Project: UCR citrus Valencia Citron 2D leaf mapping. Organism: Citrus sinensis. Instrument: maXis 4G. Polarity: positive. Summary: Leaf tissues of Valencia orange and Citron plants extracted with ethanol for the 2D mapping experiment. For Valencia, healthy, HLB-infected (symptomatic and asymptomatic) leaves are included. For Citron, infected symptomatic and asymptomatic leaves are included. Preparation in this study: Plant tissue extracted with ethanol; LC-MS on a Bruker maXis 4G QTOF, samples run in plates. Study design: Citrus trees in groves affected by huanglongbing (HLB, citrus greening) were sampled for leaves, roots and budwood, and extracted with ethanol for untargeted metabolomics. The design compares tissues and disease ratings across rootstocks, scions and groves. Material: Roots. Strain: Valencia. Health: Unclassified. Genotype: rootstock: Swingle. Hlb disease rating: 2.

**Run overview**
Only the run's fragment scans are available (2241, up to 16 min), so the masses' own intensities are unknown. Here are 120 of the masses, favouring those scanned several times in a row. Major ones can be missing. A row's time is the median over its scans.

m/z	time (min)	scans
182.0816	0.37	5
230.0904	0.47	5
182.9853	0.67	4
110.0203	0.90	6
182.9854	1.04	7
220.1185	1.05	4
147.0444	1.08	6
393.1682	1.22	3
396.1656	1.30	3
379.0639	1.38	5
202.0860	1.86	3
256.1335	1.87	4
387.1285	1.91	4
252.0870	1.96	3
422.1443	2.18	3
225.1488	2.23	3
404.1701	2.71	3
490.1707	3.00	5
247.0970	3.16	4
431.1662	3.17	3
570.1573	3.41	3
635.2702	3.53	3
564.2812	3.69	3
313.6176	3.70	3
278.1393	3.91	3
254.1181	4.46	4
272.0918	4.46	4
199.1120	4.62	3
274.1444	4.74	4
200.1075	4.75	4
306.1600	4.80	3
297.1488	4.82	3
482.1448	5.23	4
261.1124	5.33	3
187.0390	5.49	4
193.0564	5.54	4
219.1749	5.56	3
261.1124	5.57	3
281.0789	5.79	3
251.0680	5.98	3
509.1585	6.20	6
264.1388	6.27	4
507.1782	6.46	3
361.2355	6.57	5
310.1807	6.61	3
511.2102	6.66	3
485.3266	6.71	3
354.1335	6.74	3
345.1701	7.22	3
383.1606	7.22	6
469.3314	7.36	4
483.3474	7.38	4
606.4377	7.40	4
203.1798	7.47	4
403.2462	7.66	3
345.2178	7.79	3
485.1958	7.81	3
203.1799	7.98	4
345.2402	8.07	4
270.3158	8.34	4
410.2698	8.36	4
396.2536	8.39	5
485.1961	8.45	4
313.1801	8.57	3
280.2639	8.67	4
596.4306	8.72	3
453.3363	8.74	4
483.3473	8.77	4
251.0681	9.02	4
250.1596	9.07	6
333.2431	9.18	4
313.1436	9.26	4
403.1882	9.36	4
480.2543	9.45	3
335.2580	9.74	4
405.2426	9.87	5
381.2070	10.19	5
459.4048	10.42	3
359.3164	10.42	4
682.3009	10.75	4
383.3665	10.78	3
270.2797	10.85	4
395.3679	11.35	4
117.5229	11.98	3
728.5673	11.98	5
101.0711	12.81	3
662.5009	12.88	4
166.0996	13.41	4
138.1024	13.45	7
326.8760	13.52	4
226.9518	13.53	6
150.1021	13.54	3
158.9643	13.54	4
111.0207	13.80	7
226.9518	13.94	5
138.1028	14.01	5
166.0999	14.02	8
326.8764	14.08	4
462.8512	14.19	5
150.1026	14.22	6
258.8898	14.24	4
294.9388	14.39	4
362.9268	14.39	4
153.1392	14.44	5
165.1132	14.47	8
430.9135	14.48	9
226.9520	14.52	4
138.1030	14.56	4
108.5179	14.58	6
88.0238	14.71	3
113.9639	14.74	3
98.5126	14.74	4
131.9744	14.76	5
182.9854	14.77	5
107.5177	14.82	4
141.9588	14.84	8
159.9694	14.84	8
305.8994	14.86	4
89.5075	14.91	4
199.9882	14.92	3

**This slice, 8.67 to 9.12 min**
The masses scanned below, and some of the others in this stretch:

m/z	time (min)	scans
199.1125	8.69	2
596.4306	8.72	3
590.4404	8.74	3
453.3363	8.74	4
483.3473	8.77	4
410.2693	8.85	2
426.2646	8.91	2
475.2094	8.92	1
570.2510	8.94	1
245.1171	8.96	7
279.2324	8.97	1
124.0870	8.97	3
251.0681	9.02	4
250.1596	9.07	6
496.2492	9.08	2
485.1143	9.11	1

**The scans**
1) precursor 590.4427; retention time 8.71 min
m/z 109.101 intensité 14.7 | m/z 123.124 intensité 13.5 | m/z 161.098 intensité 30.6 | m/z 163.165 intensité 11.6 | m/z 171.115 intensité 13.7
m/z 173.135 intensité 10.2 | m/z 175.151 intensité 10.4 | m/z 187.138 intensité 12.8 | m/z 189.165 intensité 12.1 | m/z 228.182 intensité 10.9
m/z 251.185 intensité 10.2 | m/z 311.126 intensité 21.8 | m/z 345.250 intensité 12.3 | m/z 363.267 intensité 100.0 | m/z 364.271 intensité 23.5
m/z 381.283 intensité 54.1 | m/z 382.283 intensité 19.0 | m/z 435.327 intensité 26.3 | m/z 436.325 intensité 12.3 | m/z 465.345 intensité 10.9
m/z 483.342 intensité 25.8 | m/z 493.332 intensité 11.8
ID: Fragments with one fitting formula: 109.101 C8H13+.

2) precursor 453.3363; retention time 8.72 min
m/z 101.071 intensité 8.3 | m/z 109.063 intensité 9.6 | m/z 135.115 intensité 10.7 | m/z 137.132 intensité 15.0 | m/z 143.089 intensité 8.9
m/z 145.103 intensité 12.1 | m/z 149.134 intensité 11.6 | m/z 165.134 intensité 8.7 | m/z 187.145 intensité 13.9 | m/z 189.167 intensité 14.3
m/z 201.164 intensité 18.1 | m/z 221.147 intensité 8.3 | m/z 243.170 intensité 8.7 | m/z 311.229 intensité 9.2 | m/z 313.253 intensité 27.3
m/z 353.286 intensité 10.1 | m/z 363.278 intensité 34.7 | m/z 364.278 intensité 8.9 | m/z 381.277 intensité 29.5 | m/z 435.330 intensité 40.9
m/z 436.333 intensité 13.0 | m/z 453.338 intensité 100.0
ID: Composition C30H45O3+; not identified further.

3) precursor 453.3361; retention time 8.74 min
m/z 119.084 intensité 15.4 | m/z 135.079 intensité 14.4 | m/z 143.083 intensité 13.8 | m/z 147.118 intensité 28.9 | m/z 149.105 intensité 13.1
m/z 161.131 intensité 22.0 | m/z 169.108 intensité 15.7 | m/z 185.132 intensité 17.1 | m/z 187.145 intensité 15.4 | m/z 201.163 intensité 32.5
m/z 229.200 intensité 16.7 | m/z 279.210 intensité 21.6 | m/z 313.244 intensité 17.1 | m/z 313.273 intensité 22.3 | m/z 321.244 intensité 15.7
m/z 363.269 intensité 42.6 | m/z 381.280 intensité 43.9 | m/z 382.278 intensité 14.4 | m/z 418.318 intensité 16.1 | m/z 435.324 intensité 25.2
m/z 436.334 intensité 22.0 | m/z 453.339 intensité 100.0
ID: Composition C30H45O3+; not identified further.

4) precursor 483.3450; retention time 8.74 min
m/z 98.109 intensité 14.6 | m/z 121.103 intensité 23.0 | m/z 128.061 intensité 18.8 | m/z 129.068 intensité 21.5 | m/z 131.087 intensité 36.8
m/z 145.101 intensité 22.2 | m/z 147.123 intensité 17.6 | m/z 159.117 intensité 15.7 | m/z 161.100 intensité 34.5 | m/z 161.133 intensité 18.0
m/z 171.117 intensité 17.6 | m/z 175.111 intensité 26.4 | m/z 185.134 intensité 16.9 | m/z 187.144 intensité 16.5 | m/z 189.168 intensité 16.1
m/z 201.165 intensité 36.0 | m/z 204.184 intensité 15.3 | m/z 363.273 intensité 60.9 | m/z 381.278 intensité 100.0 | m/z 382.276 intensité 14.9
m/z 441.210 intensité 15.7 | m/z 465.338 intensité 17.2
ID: Composition C31H47O4+; not identified further. A better scan would help confirm this. Some main peaks are unassigned, so the spectrum may be mixed.

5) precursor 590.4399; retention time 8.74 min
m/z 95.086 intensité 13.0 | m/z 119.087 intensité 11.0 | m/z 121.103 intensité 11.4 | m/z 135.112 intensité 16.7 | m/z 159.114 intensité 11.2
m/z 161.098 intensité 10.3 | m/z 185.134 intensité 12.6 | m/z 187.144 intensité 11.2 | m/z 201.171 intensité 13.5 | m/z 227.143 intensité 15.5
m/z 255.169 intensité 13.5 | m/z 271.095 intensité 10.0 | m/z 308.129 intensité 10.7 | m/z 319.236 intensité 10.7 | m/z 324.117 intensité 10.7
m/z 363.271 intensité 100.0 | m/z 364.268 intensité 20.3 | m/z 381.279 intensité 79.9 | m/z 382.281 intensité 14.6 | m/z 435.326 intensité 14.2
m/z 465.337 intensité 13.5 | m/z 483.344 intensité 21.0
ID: Fragments with one fitting formula: 135.112 C5H15N2O2+, 95.086 C7H11+.

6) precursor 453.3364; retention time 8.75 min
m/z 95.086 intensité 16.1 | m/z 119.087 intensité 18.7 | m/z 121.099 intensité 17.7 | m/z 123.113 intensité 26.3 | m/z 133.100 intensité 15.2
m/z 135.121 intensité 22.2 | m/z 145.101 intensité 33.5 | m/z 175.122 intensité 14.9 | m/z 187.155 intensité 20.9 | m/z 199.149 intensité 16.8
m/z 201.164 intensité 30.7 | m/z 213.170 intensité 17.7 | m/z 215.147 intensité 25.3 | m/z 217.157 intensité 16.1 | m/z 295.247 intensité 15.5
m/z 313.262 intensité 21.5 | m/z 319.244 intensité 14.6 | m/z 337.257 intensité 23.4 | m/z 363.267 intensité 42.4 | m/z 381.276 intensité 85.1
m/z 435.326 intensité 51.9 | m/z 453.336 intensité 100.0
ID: Composition C30H45O3+; not identified further.

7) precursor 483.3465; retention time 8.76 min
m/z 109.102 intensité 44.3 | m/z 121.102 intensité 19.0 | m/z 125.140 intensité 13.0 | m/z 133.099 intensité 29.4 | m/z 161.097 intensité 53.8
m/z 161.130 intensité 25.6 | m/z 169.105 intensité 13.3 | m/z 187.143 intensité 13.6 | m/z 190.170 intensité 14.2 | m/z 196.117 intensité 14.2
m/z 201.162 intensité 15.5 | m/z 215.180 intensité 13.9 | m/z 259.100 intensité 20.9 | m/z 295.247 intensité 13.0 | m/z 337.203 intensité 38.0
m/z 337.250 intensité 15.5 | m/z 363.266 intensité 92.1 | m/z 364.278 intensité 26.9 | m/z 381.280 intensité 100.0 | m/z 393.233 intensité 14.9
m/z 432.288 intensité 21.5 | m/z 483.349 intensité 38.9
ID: Best ion formula, uncertain: C31H47O4+.
Assigned peaks:
109.102 = C8H13+
121.102 = C9H13+
161.097 = C11H13O+
201.162 = C15H21+
215.180 = C16H23+
337.250 = C24H33O+
363.266 = C26H35O+
381.280 = C26H37O2+
483.349 = C31H47O4+ (precursor)

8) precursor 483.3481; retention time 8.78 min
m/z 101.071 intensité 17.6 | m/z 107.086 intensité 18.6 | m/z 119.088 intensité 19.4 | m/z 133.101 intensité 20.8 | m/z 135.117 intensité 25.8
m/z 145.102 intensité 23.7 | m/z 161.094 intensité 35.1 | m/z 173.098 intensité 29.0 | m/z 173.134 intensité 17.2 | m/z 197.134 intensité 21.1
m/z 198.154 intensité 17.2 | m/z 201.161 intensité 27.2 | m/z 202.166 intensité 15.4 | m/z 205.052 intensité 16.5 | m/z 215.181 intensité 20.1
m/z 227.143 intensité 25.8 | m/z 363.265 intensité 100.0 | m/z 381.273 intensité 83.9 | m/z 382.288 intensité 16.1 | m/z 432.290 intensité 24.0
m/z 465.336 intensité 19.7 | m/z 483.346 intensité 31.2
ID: Best ion formula, uncertain: C31H47O4+.

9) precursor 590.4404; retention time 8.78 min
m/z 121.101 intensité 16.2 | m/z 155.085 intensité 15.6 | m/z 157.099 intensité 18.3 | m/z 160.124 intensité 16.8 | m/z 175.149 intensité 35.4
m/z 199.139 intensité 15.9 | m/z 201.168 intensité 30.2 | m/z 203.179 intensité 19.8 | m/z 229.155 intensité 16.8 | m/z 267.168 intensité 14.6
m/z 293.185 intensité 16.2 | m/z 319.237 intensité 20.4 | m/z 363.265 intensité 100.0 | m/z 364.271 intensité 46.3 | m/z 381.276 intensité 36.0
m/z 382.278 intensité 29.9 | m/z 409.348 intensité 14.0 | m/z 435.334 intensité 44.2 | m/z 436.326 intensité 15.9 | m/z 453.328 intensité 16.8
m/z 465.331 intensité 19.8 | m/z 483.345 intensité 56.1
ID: No annotation.

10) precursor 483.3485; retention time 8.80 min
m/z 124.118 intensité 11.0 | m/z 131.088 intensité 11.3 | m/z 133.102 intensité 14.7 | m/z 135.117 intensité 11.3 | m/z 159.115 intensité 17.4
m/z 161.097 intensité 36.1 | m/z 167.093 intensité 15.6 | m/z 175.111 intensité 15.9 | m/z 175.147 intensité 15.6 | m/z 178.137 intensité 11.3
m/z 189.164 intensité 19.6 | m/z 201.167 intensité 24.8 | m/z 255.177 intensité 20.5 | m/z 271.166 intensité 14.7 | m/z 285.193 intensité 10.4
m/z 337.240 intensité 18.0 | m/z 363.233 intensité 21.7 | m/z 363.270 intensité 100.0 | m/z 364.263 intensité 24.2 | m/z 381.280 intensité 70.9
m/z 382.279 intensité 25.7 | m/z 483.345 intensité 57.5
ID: Best ion formula, uncertain: C31H47O4+.
Assigned peaks:
133.102 = C10H13+
135.117 = C10H15+
161.097 = C11H13O+
175.111 = C12H15O+
175.147 = C13H19+
189.164 = C14H21+
337.240 = C20H33O4+
363.270 = C26H35O+
381.280 = C26H37O2+
483.345 = C31H47O4+ (precursor)

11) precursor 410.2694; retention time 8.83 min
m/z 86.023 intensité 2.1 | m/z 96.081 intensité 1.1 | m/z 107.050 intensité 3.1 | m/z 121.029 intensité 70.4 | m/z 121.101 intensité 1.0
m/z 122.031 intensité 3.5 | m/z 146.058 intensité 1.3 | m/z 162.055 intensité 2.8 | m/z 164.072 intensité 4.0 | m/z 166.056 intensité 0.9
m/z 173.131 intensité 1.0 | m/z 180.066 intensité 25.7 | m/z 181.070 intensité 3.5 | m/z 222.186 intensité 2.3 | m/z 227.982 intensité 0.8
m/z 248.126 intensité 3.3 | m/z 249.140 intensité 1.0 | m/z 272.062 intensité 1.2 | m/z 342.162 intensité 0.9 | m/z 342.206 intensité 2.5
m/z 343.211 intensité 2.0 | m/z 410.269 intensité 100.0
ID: Best ion formula, uncertain: C26H36NO3+.
Assigned peaks:
107.050 = C7H7O+
121.029 = C7H5O2+
164.072 = C9H10NO2+
180.066 = C9H10NO3+
248.126 = C14H18NO3+
410.269 = C26H36NO3+ (precursor)

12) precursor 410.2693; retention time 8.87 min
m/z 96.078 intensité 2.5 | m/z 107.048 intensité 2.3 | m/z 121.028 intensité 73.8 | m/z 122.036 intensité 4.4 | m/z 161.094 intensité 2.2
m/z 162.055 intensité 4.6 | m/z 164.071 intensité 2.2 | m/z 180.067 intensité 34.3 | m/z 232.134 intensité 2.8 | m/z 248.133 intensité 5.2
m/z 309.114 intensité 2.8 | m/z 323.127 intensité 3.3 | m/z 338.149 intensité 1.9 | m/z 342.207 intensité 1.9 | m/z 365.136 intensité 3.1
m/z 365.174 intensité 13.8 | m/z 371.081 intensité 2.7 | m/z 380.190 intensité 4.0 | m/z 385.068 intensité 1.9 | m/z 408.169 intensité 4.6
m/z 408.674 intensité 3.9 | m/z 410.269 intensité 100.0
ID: Best ion formula, uncertain: C26H36NO3+.
Assigned peaks:
121.028 = C7H5O2+
162.055 = C9H8NO2+
180.067 = C9H10NO3+
410.269 = C26H36NO3+ (precursor)

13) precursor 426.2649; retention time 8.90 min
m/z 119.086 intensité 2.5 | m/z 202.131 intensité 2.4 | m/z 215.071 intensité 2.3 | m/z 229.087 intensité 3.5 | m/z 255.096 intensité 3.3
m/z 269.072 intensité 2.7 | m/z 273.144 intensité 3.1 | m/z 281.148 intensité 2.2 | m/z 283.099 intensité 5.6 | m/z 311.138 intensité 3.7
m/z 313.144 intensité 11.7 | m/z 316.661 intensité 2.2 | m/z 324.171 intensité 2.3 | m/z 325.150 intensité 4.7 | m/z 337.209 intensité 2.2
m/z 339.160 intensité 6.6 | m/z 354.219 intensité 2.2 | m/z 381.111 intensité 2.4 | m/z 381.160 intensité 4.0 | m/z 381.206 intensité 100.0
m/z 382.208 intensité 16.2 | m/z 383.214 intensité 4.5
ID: Best ion formula, uncertain: C26H36NO4+. A better scan would help confirm this.
Assigned peaks:
283.099 = C17H15O4+
313.144 = C19H21O4+
339.160 = C21H23O4+ (C5H13N lost)
381.206 = C24H29O4+ (C2H7N lost)

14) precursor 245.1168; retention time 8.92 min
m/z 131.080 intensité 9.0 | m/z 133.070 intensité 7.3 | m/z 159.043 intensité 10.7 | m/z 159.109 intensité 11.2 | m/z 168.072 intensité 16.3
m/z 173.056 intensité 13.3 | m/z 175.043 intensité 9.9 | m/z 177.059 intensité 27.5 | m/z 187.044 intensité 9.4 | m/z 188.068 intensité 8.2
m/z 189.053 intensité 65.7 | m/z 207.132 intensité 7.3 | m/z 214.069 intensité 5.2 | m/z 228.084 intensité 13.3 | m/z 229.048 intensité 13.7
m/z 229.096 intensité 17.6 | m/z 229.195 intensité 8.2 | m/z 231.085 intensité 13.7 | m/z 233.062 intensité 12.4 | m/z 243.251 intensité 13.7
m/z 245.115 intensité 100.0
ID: Likely formula C15H16O3 ([M+H]+, ion C15H17O3+).

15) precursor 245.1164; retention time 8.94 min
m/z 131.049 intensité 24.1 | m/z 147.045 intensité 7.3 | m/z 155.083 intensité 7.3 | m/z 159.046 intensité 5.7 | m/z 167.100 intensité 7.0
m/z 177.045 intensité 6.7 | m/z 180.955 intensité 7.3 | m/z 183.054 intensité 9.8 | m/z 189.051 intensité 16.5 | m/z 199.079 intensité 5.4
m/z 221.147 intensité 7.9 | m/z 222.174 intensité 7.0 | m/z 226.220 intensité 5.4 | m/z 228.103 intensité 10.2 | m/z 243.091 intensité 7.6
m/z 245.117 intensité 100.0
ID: Tentatively Osthole, COc1ccc2ccc(=O)oc2c1CC=C(C)C or a related isomer (C15H16O3, [M+H]+).

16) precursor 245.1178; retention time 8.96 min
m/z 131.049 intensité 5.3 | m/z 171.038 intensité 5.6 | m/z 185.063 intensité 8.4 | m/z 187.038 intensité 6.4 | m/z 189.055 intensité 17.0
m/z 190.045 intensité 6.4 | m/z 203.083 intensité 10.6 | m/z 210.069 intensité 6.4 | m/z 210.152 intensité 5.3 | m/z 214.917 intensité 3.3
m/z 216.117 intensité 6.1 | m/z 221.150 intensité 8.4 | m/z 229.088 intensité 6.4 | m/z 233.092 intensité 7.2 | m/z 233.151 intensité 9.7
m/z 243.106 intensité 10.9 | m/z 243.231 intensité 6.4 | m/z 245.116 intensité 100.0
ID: Likely formula C15H16O3 ([M+H]+, ion C15H17O3+).

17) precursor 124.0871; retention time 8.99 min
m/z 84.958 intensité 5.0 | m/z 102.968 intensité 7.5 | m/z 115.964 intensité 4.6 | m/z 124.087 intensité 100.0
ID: Reads as inorganic or metal-containing ion.

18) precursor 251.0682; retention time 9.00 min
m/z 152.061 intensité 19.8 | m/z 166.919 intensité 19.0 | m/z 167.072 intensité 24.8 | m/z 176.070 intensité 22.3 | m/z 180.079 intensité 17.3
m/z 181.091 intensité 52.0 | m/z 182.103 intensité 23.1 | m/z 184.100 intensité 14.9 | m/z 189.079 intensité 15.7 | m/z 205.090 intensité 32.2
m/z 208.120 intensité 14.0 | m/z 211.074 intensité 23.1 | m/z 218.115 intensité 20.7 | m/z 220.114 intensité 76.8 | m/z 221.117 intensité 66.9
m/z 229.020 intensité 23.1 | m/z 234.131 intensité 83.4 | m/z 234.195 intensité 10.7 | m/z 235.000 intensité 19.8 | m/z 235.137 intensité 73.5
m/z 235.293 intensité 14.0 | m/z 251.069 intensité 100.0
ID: Composition C14H12NaO3+; not identified further. Another ion of the same compound would help confirm this. Some main peaks are unassigned, so the spectrum may be mixed.

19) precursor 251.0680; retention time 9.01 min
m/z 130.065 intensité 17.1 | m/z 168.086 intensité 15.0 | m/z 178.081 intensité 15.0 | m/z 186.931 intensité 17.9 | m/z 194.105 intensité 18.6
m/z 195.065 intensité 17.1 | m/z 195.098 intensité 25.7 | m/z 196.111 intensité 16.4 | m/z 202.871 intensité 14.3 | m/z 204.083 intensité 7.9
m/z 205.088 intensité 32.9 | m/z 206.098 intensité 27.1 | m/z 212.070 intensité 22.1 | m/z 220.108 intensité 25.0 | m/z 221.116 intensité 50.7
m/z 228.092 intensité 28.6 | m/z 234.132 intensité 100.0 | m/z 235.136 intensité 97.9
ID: Best ion formula, uncertain: C14H12NaO3+. Another ion of the same compound would help confirm this. Some main peaks are unassigned, so the spectrum may be mixed.

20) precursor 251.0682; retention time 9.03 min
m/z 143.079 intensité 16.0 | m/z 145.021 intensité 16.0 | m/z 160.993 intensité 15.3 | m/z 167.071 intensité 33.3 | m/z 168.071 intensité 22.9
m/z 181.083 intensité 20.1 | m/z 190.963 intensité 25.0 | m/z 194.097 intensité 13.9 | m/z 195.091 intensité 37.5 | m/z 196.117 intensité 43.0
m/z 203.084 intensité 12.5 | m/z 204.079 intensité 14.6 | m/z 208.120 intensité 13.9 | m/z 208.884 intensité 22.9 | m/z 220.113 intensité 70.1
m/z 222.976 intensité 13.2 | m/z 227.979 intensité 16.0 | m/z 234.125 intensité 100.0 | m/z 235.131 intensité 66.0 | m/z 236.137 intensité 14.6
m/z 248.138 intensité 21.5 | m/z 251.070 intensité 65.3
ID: Composition C14H12NaO3+; not identified further. Another ion of the same compound would help confirm this.

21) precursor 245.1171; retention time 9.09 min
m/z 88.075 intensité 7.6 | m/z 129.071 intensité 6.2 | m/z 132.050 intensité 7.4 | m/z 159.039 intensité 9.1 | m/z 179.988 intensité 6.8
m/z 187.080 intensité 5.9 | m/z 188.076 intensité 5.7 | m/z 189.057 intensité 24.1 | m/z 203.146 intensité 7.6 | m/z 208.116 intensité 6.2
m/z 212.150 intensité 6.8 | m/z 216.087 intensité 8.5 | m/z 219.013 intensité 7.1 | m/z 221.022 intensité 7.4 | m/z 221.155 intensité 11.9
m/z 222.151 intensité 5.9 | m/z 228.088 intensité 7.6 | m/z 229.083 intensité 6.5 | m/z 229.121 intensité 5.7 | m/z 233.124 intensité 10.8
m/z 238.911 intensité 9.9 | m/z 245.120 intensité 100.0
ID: Fragments with one fitting formula: 129.071 C10H9+, 88.075 C4H10NO+.

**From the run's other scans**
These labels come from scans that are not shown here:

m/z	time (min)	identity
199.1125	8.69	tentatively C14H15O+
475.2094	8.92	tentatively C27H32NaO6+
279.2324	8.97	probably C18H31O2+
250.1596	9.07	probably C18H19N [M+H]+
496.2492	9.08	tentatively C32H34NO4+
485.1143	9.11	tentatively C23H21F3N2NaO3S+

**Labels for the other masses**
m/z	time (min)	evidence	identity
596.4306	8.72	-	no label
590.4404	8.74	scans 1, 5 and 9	no label
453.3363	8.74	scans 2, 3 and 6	probably C30H45O3+
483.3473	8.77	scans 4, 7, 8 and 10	probably C31H47O4+ (the spectrum may be mixed)
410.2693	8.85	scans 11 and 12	tentatively C26H36NO3+
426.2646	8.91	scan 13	tentatively C26H36NO4+
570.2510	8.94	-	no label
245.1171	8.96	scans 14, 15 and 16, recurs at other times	tentatively Osthole or an isomer, C15H16O3 [M+H]+ (perhaps background, or a peak's tail)
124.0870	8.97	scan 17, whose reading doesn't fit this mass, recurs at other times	no label (perhaps background, or a peak's tail)
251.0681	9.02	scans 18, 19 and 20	probably C14H12NaO3+ (the spectrum may be mixed)